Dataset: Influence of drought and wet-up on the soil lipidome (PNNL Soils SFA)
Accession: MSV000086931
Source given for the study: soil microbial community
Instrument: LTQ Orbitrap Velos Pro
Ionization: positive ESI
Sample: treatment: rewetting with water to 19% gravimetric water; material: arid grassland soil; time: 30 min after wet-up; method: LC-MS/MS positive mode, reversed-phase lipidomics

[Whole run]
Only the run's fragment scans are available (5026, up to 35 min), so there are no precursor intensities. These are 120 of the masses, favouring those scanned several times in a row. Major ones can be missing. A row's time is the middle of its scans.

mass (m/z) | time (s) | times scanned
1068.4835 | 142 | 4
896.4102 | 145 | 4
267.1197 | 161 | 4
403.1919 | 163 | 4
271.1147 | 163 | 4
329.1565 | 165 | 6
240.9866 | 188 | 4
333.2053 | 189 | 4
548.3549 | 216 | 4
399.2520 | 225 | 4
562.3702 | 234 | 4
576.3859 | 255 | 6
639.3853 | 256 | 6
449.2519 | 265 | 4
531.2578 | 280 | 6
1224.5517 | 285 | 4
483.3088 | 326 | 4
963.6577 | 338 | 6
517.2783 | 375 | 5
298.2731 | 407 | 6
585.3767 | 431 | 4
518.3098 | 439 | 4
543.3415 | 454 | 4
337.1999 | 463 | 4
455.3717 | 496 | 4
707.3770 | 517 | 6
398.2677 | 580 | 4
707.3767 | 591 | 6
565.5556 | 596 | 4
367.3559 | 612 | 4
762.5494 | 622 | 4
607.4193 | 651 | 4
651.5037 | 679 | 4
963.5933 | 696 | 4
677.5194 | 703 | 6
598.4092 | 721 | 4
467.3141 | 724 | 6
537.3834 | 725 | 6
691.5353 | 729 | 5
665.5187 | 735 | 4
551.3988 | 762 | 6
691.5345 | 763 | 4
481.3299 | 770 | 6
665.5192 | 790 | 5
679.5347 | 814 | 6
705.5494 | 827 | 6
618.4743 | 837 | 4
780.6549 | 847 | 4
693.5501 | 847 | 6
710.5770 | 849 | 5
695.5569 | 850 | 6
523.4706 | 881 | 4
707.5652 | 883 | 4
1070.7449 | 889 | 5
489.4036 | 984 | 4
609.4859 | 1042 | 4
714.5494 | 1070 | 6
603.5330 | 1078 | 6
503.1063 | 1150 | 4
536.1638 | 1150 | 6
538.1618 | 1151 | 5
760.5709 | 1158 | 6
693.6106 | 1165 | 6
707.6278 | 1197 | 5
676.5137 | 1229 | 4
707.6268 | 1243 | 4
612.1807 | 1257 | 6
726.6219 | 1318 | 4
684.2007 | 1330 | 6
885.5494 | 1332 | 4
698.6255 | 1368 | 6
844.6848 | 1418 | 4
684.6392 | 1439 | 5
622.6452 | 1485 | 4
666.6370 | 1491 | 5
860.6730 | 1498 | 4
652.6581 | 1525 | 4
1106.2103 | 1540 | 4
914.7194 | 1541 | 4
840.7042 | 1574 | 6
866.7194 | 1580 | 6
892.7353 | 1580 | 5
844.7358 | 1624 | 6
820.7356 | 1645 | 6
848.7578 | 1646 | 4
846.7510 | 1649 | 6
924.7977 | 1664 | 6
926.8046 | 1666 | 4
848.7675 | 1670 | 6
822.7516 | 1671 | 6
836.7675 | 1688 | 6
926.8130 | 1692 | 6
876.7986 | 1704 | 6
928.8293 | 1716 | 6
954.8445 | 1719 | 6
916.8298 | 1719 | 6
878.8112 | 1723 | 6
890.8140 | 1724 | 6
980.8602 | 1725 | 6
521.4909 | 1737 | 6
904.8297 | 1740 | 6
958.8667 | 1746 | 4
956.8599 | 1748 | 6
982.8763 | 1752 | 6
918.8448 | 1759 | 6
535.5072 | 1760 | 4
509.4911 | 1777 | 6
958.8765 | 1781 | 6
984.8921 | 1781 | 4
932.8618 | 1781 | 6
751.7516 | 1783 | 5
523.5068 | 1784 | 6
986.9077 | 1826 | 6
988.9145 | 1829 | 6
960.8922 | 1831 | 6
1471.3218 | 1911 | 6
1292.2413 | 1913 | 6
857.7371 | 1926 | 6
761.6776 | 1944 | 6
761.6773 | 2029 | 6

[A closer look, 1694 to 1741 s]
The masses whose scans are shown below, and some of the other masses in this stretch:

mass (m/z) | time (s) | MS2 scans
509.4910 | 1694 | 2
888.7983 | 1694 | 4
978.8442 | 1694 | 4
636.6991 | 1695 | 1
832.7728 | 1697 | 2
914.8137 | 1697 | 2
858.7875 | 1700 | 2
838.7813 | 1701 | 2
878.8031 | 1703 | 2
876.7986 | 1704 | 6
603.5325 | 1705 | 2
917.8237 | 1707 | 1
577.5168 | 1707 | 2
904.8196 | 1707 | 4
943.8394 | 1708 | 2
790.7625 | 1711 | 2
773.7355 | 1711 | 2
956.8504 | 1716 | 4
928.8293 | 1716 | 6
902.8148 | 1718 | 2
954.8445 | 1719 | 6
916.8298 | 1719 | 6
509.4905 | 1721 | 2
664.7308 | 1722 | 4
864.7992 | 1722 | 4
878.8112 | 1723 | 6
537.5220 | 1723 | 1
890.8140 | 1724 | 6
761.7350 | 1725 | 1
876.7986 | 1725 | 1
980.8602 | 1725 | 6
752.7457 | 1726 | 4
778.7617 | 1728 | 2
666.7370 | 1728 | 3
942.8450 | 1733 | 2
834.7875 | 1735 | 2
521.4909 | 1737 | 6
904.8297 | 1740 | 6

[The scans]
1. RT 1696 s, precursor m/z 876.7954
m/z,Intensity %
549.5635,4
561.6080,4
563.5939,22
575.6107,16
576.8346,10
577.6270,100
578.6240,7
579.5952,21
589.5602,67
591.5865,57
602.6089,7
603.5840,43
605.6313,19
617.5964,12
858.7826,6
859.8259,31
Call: Composition C55H106NO6+; not identified further. A better scan would help confirm this.

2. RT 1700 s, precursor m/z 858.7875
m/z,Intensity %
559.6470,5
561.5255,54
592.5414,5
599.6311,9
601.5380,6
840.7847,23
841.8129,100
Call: Best ion formula, uncertain: C55H104NO5+. A better scan would help confirm this.

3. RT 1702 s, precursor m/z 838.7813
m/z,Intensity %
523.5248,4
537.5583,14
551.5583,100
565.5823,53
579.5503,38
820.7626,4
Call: Best ion formula, uncertain: C52H104NO6+.

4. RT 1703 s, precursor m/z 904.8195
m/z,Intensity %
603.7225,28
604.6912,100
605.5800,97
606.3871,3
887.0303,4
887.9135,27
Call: Best ion formula, uncertain: C57H108NO6+. The selected precursor is its M+2 isotope peak.

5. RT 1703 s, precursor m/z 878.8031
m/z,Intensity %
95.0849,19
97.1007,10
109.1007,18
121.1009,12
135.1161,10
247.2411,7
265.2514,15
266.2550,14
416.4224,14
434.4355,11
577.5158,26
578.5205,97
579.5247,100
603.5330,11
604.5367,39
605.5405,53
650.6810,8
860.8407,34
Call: Best ion formula, uncertain: C55H106NO6+. The selected precursor is its M+2 isotope peak.

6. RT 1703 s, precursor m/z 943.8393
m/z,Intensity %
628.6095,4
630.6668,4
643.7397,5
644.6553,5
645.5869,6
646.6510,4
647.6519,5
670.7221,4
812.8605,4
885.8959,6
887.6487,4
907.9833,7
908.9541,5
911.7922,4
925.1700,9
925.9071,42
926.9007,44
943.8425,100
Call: Composition C59H111N2O6+; not identified further. Another ion of the same compound would help confirm this.

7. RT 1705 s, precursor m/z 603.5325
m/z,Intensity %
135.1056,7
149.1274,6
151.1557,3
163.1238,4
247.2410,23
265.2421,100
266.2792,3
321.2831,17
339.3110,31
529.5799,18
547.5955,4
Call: Composition C39H71O4+; not identified further. A better scan would help confirm this. Much of the strong signal is not assigned to this ion.

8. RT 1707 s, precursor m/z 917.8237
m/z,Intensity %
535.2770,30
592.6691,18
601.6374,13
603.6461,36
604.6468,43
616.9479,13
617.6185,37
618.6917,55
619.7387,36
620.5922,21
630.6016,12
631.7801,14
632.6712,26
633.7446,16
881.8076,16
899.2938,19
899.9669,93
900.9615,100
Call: Composition C57H109N2O6+; not identified further. Another ion of the same compound would help confirm this.

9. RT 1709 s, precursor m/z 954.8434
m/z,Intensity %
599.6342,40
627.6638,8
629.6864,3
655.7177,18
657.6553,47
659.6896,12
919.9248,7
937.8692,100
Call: Best ion formula, uncertain: C61H112NO6+.

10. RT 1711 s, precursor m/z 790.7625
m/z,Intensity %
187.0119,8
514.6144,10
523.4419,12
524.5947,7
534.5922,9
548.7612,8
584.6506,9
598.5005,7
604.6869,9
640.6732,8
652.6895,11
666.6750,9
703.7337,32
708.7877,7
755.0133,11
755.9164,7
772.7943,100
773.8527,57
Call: Best ion formula, uncertain: C51H100NO4+. A better scan would help confirm this.

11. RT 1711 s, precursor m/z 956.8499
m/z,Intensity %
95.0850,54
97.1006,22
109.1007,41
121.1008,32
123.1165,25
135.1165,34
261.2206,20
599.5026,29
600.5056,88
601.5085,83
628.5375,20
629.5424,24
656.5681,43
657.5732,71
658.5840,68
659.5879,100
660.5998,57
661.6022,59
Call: Composition C61H112NO6+; not identified further. The selected precursor is its M+2 isotope peak.

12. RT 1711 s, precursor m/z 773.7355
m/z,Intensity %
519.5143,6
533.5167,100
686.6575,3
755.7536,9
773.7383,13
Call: Best ion formula, uncertain: C51H97O4+. Another ion of the same compound would help confirm this. Much of the strong signal is not assigned to this ion.

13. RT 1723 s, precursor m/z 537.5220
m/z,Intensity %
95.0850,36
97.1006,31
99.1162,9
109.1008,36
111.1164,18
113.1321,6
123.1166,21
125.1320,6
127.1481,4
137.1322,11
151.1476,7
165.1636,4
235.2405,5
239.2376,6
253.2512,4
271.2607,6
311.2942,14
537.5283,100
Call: Candidate ion formulas, none certain: C35H69O3+, score 0.83. The first would be C35H68O3 as [M+H]+. Under C35H69O3+: peaks explained: 311.2942 C20H39O2+, 253.2512 C17H33O+, 235.2405 C17H31+, 165.1636 C12H21+, 151.1476 C11H19+, 137.1322 C10H17+, 127.1481 C9H19+, 125.1320 C9H17+, 123.1166 C9H15+, 113.1321 C8H17+, 111.1164 C8H15+, 109.1008 C8H13+, 99.1162 C7H15+, 97.1006 C7H13+, 95.0850 C7H11+.

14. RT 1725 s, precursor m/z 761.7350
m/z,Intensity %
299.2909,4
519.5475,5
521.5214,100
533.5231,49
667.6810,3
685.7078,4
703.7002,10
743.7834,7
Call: Best ion formula, uncertain: C50H97O4+. A better scan would help confirm this. Much of the strong signal is not assigned to this ion.

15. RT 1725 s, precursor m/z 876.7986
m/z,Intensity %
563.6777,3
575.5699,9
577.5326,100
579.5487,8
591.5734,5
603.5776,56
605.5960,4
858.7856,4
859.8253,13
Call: Best ion formula, uncertain: C55H106NO6+. A better scan would help confirm this.

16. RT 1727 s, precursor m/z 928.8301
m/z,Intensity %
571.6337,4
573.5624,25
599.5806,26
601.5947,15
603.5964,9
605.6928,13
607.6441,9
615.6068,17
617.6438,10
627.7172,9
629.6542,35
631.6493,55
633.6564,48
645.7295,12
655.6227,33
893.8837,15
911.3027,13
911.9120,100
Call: Best ion formula, uncertain: C59H110NO6+.

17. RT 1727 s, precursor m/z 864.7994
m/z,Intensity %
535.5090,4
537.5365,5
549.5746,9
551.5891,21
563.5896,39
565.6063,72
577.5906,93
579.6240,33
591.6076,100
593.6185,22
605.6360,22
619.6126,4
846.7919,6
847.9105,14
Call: Best ion formula, uncertain: C54H106NO6+.
Fragment ions: 577.5906 C39H77O2+; 591.6076 C40H79O2+; 593.6185 C40H81O2+; 846.7919 C54H104NO5+ (loss of H2O)

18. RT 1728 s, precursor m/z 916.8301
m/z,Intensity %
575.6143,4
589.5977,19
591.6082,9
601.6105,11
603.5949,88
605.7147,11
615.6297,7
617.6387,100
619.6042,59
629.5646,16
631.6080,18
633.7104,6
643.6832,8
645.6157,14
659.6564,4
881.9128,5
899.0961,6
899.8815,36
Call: Best ion formula, uncertain: C58H110NO6+.

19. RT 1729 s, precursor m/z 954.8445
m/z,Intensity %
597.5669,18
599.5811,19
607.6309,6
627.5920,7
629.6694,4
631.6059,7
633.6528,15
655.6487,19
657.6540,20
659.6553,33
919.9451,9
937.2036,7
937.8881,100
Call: Best ion formula, uncertain: C61H112NO6+. Estimated probability 0.80. Class: Glycerolipids.
Fragment ions: 627.5920 C39H79O5+; 633.6528 C43H85O2+; 657.6540 C45H85O2+

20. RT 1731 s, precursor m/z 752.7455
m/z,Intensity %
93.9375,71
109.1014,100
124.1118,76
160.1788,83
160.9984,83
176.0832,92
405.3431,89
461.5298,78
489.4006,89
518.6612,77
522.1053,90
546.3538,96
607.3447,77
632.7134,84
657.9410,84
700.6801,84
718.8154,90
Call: Best ion formula, uncertain: C48H98NO4+. A better scan would help confirm this.

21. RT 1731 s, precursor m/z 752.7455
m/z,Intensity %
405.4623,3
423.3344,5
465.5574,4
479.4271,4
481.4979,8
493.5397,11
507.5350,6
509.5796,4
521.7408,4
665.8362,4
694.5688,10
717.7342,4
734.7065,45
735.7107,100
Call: Best ion formula, uncertain: C48H98NO4+. A better scan would help confirm this.

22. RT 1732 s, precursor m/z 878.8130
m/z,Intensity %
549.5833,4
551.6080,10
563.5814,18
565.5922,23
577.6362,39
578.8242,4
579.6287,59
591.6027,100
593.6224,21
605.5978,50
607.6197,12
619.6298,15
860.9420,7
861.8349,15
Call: Best ion formula, uncertain: C55H108NO6+. Estimated probability 0.86.
Fragment ions: 551.6080 C38H79O+; 565.5922 C38H77O2+; 591.6027 C40H79O2+; 593.6224 C40H81O2+

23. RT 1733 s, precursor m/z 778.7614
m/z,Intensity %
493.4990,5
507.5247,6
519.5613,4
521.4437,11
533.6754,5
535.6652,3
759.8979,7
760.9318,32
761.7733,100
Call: Best ion formula, uncertain: C50H100NO4+. A better scan would help confirm this. Much of the strong signal is not assigned to this ion.

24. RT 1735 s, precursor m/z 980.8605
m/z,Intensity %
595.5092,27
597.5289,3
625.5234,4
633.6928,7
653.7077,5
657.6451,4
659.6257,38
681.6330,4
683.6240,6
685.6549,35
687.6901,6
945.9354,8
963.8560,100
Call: Best ion formula, uncertain: C63H114NO6+. Estimated probability 0.87. Class: Glycerolipids.
Fragment ions: 595.5092 C40H67O3+; 963.8560 C63H113NO5+•

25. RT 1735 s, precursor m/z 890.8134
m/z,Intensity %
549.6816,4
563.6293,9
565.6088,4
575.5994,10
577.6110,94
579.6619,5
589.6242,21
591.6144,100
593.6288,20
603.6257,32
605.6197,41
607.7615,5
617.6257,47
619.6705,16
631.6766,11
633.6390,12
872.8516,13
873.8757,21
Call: Best ion formula, uncertain: C56H108NO6+. A better scan would help confirm this.

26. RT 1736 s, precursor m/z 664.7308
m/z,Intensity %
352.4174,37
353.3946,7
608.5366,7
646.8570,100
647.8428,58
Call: Reads as inorganic or metal-containing ion. A better scan would help confirm this. Estimated probability 0.78.

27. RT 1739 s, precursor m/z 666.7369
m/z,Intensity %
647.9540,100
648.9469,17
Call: Reads as inorganic or metal-containing ion. A better scan would help confirm this. Estimated probability 0.77.

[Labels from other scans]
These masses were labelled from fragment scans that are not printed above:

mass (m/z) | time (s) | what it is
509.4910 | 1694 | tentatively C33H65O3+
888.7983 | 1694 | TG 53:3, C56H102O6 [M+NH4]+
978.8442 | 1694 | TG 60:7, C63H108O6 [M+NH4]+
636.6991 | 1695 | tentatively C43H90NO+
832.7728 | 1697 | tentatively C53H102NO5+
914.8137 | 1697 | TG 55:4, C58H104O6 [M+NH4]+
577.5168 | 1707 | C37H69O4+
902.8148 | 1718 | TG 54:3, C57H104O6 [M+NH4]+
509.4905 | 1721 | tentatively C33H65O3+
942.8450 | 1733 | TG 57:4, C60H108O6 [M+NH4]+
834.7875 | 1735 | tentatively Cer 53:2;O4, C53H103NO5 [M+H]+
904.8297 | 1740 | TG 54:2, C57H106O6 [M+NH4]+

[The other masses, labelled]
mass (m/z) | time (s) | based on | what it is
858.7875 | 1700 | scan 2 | tentatively C55H104NO5+
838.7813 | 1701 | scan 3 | tentatively C52H104NO6+
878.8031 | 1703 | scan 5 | perhaps an isotope peak of C55H106NO6+
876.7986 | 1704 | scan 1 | probably C55H106NO6+
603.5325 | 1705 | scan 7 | probably C39H71O4+ (the spectrum may be mixed)
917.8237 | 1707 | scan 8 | probably C57H109N2O6+
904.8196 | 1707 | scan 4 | perhaps an isotope peak of C57H108NO6+
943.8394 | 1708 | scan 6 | probably C59H111N2O6+
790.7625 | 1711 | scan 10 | tentatively C51H100NO4+
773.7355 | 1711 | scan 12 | tentatively C51H97O4+ (the spectrum may be mixed)
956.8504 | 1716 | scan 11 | perhaps an isotope peak of C61H112NO6+
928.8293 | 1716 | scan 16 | tentatively C59H110NO6+
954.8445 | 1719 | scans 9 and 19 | tentatively C61H112NO6+
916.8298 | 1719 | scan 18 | tentatively C58H110NO6+
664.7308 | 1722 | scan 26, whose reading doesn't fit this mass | unknown
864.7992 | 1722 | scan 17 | tentatively C54H106NO6+
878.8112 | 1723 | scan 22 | tentatively C55H108NO6+
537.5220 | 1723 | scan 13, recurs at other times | unknown (perhaps background, or a peak's tail)
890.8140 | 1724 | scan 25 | tentatively C56H108NO6+
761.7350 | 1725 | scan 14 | tentatively C50H97O4+ (the spectrum may be mixed)
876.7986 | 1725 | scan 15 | tentatively C55H106NO6+
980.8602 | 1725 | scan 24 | tentatively C63H114NO6+
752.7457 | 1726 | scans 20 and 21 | tentatively C48H98NO4+
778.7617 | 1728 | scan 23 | tentatively C50H100NO4+ (the spectrum may be mixed)
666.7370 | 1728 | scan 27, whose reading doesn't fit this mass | unknown
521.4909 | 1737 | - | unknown